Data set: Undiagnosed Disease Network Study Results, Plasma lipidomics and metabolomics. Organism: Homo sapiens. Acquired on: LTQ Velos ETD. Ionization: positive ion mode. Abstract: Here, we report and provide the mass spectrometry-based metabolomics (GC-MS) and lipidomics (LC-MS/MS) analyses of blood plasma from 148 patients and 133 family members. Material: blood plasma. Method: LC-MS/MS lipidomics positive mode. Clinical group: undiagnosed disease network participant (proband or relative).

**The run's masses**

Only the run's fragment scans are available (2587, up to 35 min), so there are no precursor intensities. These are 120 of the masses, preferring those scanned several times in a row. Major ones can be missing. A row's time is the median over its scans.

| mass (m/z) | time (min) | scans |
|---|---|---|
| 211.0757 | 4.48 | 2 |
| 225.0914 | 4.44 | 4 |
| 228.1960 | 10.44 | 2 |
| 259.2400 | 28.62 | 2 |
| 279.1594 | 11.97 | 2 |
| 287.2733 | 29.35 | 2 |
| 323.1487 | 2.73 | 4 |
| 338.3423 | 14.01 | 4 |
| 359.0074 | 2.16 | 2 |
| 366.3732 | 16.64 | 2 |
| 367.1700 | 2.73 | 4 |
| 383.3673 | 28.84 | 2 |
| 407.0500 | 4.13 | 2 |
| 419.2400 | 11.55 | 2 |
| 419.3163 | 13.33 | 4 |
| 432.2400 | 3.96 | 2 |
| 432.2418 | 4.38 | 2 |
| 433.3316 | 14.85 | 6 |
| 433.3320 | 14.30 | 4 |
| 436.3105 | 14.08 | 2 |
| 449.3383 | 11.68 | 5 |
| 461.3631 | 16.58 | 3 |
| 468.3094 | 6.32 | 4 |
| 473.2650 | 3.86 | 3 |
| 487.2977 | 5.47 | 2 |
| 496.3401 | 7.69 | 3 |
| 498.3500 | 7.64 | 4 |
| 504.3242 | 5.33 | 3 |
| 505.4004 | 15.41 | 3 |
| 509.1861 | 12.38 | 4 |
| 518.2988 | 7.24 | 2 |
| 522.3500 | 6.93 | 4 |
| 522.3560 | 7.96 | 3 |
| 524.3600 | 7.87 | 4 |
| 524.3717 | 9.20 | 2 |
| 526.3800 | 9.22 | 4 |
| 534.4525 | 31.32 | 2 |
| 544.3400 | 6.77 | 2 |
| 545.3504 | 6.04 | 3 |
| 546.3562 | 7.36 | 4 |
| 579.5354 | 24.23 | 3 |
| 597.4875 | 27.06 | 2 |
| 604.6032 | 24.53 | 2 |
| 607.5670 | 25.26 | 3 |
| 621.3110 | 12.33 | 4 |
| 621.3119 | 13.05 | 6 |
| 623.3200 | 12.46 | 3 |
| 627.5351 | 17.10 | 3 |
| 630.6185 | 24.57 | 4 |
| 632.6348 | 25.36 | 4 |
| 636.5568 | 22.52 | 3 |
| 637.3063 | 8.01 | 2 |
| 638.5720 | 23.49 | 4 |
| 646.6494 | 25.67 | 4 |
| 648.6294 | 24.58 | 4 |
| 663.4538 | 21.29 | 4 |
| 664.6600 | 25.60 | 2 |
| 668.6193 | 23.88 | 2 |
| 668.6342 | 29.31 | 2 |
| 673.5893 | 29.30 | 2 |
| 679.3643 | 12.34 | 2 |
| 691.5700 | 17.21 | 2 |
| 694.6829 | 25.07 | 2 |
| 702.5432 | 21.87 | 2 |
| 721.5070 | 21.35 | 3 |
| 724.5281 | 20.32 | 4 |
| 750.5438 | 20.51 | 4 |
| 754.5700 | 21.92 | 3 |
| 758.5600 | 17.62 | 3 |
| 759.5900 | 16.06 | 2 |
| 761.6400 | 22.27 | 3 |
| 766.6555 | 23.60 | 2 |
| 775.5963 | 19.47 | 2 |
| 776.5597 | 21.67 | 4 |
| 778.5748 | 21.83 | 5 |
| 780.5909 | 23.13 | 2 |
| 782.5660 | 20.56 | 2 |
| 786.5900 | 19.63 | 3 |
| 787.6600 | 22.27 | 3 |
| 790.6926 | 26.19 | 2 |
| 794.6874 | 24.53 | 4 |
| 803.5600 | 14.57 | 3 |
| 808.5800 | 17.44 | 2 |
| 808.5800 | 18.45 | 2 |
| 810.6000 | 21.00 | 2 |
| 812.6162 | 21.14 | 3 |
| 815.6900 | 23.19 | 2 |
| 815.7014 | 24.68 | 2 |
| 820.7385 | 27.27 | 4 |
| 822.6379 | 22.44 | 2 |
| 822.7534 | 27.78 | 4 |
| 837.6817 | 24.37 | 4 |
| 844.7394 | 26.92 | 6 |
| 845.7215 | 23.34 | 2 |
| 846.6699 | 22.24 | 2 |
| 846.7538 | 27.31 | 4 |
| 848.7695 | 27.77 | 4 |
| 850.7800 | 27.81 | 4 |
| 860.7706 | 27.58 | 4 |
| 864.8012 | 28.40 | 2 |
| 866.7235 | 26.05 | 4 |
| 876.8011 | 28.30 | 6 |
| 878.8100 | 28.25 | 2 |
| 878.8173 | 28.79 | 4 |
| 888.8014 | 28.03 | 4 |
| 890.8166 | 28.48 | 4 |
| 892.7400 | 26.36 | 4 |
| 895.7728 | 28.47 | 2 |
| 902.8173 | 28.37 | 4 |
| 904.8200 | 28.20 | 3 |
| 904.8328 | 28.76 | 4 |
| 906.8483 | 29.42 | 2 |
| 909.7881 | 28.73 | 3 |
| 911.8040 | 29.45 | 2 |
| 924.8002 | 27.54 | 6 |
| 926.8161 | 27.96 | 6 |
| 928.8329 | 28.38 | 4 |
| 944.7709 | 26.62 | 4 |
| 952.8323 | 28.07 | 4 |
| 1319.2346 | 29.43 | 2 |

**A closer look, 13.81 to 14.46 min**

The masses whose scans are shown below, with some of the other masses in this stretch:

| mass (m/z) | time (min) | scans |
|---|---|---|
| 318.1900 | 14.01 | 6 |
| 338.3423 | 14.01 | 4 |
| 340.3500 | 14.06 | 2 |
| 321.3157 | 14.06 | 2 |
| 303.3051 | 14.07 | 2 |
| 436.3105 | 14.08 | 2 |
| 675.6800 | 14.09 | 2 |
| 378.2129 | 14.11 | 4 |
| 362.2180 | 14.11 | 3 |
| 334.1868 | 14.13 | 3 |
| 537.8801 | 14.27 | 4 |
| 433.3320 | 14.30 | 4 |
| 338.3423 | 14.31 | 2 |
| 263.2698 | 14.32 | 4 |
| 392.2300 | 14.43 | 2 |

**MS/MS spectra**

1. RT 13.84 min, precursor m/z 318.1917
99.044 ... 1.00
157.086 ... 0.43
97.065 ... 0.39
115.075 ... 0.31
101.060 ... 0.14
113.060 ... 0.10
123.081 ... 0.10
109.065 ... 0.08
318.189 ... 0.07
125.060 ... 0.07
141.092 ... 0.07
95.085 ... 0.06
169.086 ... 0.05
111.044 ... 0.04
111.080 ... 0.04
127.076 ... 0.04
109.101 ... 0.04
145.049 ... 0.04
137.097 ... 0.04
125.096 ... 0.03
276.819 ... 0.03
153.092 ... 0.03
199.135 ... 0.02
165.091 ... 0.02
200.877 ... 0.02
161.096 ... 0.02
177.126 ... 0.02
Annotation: Likely formula C15H24O6 ([M+NH4]+, ion C15H28NO6+). Confidence 0.88.
Structure candidates for C15H24O6 [M+NH4]+, most likely first: CC=COC1C(C2COC(C)(C)O2)OC2OC(C)(C)OC21 0.11; not listed 0.89
Peak formulas, by exact mass: m/z 95.085 C7H11+; m/z 97.065 C6H9O+; m/z 99.044 C5H7O2+; m/z 101.060 C5H9O2+; m/z 109.065 C7H9O+; m/z 111.044 C6H7O2+; m/z 111.080 C7H11O+; m/z 113.060 C6H9O2+; m/z 115.075 C6H11O2+; m/z 123.081 C8H11O+; m/z 125.060 C7H9O2+; m/z 127.076 C7H11O2+; m/z 141.092 C8H13O2+; m/z 157.086 C8H13O3+; m/z 169.086 C9H13O3+; m/z 318.189 C15H28NO6+ (precursor)

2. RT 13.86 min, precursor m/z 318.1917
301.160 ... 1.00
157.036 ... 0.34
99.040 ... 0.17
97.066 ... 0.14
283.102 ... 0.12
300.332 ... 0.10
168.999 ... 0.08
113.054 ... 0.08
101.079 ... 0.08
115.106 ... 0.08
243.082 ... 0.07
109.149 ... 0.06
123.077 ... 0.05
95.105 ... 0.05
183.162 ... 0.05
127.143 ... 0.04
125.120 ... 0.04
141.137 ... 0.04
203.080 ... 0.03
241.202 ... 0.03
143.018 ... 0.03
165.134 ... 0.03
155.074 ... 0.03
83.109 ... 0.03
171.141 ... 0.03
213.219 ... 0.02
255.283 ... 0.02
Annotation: Ion formula C15H28NO6+; adduct and structure open. A better scan would help confirm this. Much of the strong signal is not assigned to this ion.

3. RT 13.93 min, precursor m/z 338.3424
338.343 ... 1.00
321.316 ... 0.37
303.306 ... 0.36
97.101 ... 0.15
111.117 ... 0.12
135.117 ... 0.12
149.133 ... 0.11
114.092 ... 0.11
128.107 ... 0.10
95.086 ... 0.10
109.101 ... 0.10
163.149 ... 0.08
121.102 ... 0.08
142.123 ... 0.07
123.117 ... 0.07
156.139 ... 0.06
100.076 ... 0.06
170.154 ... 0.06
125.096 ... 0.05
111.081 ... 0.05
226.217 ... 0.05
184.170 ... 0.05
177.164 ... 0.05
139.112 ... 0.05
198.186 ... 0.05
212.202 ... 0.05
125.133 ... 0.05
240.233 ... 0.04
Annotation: [M+H]+ of FA 22:1 amide, C22H43NO; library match, given at the level the spectrum supports. The chain is known only by its carbons and double bonds.
Peak formulas, by exact mass: m/z 97.101 C7H13+; m/z 109.101 C8H13+; m/z 111.117 C8H15+; m/z 114.092 C6H12NO+; m/z 121.102 C9H13+; m/z 123.117 C9H15+; m/z 125.133 C9H17+; m/z 128.107 C7H14NO+; m/z 135.117 C10H15+; m/z 139.112 C9H15O+; m/z 142.123 C8H16NO+; m/z 149.133 C11H17+; m/z 156.139 C9H18NO+; m/z 163.149 C12H19+; m/z 170.154 C10H20NO+; m/z 177.164 C13H21+; m/z 184.170 C11H22NO+; m/z 198.186 C12H24NO+; m/z 212.202 C13H26NO+; m/z 226.217 C14H28NO+; m/z 240.233 C15H30NO+ (C7H14 lost); m/z 303.306 C22H39+ (H2O + NH3 lost); m/z 321.316 C22H41O+ (NH3 lost); m/z 338.343 C22H44NO+ (precursor)

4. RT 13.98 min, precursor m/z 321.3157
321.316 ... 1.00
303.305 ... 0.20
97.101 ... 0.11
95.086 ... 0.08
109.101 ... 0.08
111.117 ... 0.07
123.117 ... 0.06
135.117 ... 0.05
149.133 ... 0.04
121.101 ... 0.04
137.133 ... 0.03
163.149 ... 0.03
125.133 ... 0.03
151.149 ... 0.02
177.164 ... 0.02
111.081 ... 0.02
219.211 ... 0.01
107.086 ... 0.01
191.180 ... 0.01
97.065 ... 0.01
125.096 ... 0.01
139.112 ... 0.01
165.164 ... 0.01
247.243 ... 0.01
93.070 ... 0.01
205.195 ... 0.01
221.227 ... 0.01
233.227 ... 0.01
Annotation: Elutes with scan 3, and together they fit one molecule, C22H43NO, as [M+H]+ there and [M+H-NH3]+ here. That would make the ion C22H41O+.
Peak formulas, by exact mass: m/z 93.070 C7H9+; m/z 95.086 C7H11+; m/z 97.065 C6H9O+; m/z 97.101 C7H13+; m/z 107.086 C8H11+; m/z 109.101 C8H13+; m/z 111.081 C7H11O+; m/z 111.117 C8H15+; m/z 121.101 C9H13+; m/z 123.117 C9H15+; m/z 125.096 C8H13O+; m/z 125.133 C9H17+; m/z 135.117 C10H15+; m/z 137.133 C10H17+; m/z 139.112 C9H15O+; m/z 149.133 C11H17+; m/z 151.149 C11H19+; m/z 163.149 C12H19+; m/z 165.164 C12H21+; m/z 177.164 C13H21+; m/z 191.180 C14H23+; m/z 205.195 C15H25+; m/z 219.211 C16H27+; m/z 221.227 C16H29+; m/z 233.227 C17H29+ (C5H12O lost); m/z 247.243 C18H31+ (C4H10O lost); m/z 303.305 C22H39+ (H2O lost); m/z 321.316 C22H41O+ (precursor)

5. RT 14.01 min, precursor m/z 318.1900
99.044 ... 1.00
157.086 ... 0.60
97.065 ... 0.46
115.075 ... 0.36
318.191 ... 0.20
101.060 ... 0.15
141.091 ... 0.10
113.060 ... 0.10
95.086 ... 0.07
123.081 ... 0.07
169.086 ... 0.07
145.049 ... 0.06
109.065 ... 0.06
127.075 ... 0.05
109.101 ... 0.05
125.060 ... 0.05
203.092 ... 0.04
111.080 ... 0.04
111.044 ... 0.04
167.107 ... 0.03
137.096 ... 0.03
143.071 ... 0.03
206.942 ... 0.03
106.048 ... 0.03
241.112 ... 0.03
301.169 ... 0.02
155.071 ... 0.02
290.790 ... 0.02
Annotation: Likely formula C15H24O6 ([M+NH4]+, ion C15H28NO6+). Confidence 0.93.
Peak formulas, by exact mass: m/z 95.086 C7H11+; m/z 97.065 C6H9O+; m/z 99.044 C5H7O2+; m/z 101.060 C5H9O2+; m/z 109.065 C7H9O+; m/z 109.101 C8H13+; m/z 113.060 C6H9O2+; m/z 115.075 C6H11O2+; m/z 123.081 C8H11O+; m/z 125.060 C7H9O2+; m/z 127.075 C7H11O2+; m/z 141.091 C8H13O2+; m/z 145.049 C6H9O4+; m/z 157.086 C8H13O3+; m/z 169.086 C9H13O3+; m/z 203.092 C9H15O5+; m/z 318.191 C15H28NO6+ (precursor)

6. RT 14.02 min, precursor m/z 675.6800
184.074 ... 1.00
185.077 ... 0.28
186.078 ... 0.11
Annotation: Reads as inorganic or metal-containing ion. A better scan would help confirm this. Confidence 0.78.

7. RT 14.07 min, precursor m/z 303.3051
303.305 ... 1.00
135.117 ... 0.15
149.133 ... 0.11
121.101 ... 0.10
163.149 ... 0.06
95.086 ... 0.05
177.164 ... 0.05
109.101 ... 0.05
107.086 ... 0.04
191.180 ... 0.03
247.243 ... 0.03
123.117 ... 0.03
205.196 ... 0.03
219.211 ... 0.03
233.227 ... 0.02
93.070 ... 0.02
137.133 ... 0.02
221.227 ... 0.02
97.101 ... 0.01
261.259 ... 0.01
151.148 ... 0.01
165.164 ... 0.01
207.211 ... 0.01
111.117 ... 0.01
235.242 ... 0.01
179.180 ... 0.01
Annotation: Ion formula C22H39+; adduct and structure open. May be an in-source fragment. Confidence 1.00.
Peak formulas, by exact mass: m/z 93.070 C7H9+; m/z 95.086 C7H11+; m/z 97.101 C7H13+; m/z 107.086 C8H11+; m/z 109.101 C8H13+; m/z 111.117 C8H15+; m/z 121.101 C9H13+; m/z 123.117 C9H15+; m/z 135.117 C10H15+; m/z 137.133 C10H17+; m/z 149.133 C11H17+; m/z 151.148 C11H19+; m/z 163.149 C12H19+; m/z 165.164 C12H21+; m/z 177.164 C13H21+; m/z 191.180 C14H23+; m/z 205.196 C15H25+ (C7H14 lost); m/z 207.211 C15H27+ (C7H12 lost); m/z 219.211 C16H27+ (C6H12 lost); m/z 221.227 C16H29+ (C6H10 lost); m/z 233.227 C17H29+ (C5H10 lost); m/z 235.242 C17H31+ (C5H8 lost); m/z 247.243 C18H31+ (C4H8 lost); m/z 261.259 C19H33+ (C3H6 lost); m/z 303.305 C22H39+ (precursor)

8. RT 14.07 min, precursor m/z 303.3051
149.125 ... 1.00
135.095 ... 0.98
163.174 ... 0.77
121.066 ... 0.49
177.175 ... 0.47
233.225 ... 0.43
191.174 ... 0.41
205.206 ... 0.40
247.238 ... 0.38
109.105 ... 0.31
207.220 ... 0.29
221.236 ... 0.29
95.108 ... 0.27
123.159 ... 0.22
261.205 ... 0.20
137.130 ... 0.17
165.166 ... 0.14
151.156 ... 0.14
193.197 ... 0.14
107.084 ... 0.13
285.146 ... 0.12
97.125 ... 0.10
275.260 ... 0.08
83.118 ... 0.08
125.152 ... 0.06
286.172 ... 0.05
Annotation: Ion formula C22H39+; adduct and structure open. A better scan would help confirm this.

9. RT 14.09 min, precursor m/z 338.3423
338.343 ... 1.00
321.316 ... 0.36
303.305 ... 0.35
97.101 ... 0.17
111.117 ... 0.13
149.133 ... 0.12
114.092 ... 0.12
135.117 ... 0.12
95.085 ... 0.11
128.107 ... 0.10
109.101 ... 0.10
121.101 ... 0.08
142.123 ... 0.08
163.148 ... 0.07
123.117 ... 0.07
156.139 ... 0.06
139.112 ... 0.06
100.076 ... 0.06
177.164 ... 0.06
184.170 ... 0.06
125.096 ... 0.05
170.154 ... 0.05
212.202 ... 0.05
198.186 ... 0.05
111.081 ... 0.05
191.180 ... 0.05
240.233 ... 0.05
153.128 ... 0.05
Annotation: C22H43NO, seen as [M+H]+: FA 22:1 amide. Double-bond position and branching are not determined.
Peak formulas, by exact mass: m/z 97.101 C7H13+; m/z 109.101 C8H13+; m/z 111.117 C8H15+; m/z 114.092 C6H12NO+; m/z 121.101 C9H13+; m/z 123.117 C9H15+; m/z 128.107 C7H14NO+; m/z 135.117 C10H15+; m/z 139.112 C9H15O+; m/z 142.123 C8H16NO+; m/z 149.133 C11H17+; m/z 153.128 C10H17O+; m/z 156.139 C9H18NO+; m/z 163.148 C12H19+; m/z 170.154 C10H20NO+; m/z 177.164 C13H21+; m/z 184.170 C11H22NO+; m/z 198.186 C12H24NO+; m/z 212.202 C13H26NO+; m/z 240.233 C15H30NO+ (C7H14 lost); m/z 303.305 C22H39+ (H2O + NH3 lost); m/z 321.316 C22H41O+ (NH3 lost); m/z 338.343 C22H44NO+ (precursor)

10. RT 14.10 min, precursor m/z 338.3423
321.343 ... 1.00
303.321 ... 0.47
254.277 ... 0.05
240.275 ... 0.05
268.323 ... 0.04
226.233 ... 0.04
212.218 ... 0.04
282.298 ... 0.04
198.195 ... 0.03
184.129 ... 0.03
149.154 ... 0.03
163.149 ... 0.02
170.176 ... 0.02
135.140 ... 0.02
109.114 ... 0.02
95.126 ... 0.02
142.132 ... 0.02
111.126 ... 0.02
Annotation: Ion formula C22H44NO+; adduct and structure open. A better scan would help confirm this. Much of the strong signal is not assigned to this ion.

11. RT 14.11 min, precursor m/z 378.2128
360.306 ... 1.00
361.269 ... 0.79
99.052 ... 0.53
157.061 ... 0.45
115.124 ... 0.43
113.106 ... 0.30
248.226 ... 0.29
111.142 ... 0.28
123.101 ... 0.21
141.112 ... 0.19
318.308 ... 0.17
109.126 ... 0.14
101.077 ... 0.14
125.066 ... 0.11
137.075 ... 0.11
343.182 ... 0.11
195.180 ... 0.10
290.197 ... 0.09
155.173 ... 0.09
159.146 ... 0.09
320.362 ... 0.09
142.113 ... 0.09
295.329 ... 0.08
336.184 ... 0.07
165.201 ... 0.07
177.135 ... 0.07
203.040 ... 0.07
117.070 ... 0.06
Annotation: Fragments with one fitting formula: 157.061 C6H9N2O3+, 117.070 C9H9+.

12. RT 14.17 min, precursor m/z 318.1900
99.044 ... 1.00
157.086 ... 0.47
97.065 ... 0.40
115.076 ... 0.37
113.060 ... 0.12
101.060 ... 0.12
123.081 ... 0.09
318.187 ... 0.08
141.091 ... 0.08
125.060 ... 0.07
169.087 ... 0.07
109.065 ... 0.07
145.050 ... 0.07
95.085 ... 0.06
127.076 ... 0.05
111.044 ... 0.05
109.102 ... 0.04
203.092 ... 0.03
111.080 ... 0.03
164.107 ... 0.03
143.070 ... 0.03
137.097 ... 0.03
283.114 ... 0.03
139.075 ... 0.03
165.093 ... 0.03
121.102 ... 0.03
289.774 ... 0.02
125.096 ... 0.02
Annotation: Likely formula C15H24O6 ([M+NH4]+, ion C15H28NO6+). Confidence 0.93.
Peak formulas, by exact mass: m/z 95.085 C7H11+; m/z 97.065 C6H9O+; m/z 99.044 C5H7O2+; m/z 101.060 C5H9O2+; m/z 109.065 C7H9O+; m/z 111.044 C6H7O2+; m/z 113.060 C6H9O2+; m/z 115.076 C6H11O2+; m/z 123.081 C8H11O+; m/z 125.060 C7H9O2+; m/z 127.076 C7H11O2+; m/z 141.091 C8H13O2+; m/z 145.050 C6H9O4+; m/z 157.086 C8H13O3+; m/z 169.087 C9H13O3+

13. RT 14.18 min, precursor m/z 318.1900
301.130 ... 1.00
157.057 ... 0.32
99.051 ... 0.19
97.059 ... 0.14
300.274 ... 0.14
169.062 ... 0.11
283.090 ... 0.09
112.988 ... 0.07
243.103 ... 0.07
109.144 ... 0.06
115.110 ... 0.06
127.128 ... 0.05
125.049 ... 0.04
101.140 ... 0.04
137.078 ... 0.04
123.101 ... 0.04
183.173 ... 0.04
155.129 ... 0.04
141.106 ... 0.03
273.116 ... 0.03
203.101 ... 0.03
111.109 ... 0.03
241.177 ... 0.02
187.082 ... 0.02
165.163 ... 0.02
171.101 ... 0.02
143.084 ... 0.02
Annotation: Ion formula C15H28NO6+; adduct and structure open. A better scan would help confirm this. Much of the strong signal is not assigned to this ion.

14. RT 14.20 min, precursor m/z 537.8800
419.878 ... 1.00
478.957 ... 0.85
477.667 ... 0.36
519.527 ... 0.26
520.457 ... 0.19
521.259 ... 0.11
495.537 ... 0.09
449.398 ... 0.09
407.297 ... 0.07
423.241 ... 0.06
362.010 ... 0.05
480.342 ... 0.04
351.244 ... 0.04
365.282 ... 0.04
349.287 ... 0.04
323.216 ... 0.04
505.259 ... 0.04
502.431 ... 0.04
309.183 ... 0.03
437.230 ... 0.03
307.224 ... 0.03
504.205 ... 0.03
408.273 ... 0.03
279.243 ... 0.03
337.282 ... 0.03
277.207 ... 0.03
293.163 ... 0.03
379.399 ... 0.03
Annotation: Reads as inorganic or metal-containing ion. A better scan would help confirm this. Confidence 0.78.

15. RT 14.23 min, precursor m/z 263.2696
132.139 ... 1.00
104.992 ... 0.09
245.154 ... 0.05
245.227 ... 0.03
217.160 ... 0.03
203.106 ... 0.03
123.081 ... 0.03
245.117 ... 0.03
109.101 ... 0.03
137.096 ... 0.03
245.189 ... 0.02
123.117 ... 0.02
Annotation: Tentative composition C14H35N2O2+. Confidence 0.74.
Peak formulas, by exact mass: m/z 132.139 C7H18NO+

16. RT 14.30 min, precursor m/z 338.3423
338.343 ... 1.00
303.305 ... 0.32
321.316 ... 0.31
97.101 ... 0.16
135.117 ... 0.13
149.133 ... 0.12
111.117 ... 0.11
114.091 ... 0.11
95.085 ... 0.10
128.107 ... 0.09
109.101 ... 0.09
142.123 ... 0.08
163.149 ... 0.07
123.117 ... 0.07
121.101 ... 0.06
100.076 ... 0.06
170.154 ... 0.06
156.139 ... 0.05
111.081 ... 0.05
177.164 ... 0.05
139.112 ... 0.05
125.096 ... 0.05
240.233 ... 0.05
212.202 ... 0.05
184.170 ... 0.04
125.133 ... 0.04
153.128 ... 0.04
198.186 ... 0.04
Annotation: FA 22:1 amide, C22H43NO, [M+H]+ (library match). Double-bond position and branching are not determined.
Peak formulas, by exact mass: m/z 97.101 C7H13+; m/z 109.101 C8H13+; m/z 111.117 C8H15+; m/z 114.091 C6H12NO+; m/z 121.101 C9H13+; m/z 123.117 C9H15+; m/z 125.133 C9H17+; m/z 128.107 C7H14NO+; m/z 135.117 C10H15+; m/z 139.112 C9H15O+; m/z 142.123 C8H16NO+; m/z 149.133 C11H17+; m/z 153.128 C10H17O+; m/z 156.139 C9H18NO+; m/z 163.149 C12H19+; m/z 170.154 C10H20NO+; m/z 177.164 C13H21+; m/z 184.170 C11H22NO+; m/z 198.186 C12H24NO+; m/z 212.202 C13H26NO+; m/z 240.233 C15H30NO+ (C7H14 lost); m/z 303.305 C22H39+ (H2O + NH3 lost); m/z 321.316 C22H41O+ (NH3 lost); m/z 338.343 C22H44NO+ (precursor)

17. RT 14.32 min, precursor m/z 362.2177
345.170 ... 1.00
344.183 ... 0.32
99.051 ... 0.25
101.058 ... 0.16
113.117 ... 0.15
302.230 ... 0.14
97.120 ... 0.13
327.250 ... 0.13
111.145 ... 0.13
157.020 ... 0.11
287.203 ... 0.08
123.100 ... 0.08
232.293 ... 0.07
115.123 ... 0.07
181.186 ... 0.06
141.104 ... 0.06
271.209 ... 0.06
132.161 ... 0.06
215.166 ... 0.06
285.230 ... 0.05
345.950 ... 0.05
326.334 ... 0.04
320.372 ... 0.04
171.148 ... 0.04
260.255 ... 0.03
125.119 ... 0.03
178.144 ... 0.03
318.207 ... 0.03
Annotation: Ion formula C17H32NO7+; adduct and structure open. A better scan would help confirm this.

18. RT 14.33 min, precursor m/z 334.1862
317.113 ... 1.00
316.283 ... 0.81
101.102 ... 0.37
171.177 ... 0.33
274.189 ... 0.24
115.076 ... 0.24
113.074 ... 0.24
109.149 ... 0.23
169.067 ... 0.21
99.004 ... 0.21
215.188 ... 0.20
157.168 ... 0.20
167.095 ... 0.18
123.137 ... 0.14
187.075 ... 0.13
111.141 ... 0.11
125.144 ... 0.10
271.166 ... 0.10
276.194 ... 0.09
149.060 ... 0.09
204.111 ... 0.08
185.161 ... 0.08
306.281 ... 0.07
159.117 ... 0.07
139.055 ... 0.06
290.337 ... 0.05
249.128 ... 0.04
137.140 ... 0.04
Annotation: Fragments with one fitting formula: 115.076 C6H11O2+.

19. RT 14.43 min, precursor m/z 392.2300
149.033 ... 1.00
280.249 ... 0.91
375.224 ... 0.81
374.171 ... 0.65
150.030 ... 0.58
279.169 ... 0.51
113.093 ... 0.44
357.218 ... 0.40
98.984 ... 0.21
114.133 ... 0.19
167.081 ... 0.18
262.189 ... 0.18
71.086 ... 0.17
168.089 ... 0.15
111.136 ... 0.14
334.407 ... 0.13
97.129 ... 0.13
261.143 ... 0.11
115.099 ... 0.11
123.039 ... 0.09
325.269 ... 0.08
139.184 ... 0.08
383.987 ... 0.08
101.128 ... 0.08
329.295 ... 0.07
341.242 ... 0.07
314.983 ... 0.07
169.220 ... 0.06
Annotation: Fragments with one fitting formula: 150.030 C6H4N3O2+, 71.086 C5H11+.

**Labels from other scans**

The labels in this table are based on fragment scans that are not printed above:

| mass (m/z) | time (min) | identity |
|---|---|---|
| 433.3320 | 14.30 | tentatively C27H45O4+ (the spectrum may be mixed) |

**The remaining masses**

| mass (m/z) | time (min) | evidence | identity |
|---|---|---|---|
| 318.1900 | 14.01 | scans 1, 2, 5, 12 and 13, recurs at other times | probably C15H24O6 [M+NH4]+ (perhaps background, or a peak's tail) |
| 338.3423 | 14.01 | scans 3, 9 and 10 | putatively FA 22:1 amide, C22H43NO [M+H]+, usually a lab contaminant |
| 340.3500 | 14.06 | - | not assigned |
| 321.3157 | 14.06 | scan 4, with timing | probably [M+H-NH3]+ of the molecule that gives 338.3423 (putatively FA 22:1 amide), usually a lab contaminant |
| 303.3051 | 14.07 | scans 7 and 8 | C22H39+ |
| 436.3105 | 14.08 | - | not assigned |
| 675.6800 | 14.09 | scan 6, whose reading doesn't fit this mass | not assigned |
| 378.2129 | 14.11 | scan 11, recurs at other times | not assigned (perhaps background, or a peak's tail) |
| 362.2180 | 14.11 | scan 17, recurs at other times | probably C17H32NO7+ (perhaps background, or a peak's tail) |
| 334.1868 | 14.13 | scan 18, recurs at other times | not assigned (perhaps background, or a peak's tail) |
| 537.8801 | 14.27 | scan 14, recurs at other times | probably an inorganic or metal-containing ion (perhaps background, or a peak's tail) |
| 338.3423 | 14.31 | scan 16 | putatively FA 22:1 amide, C22H43NO [M+H]+, usually a lab contaminant |
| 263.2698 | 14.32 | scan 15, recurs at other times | tentatively C14H35N2O2+ (perhaps background, or a peak's tail) |
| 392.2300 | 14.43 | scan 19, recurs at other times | not assigned (perhaps background, or a peak's tail) |

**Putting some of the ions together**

- At 14.01 min, 2 masses probably come from one molecule, putatively FA 22:1 amide (C22H43NO), usually a lab contaminant: 338.3423 [M+H]+ and 321.3157 [M+H-NH3]+.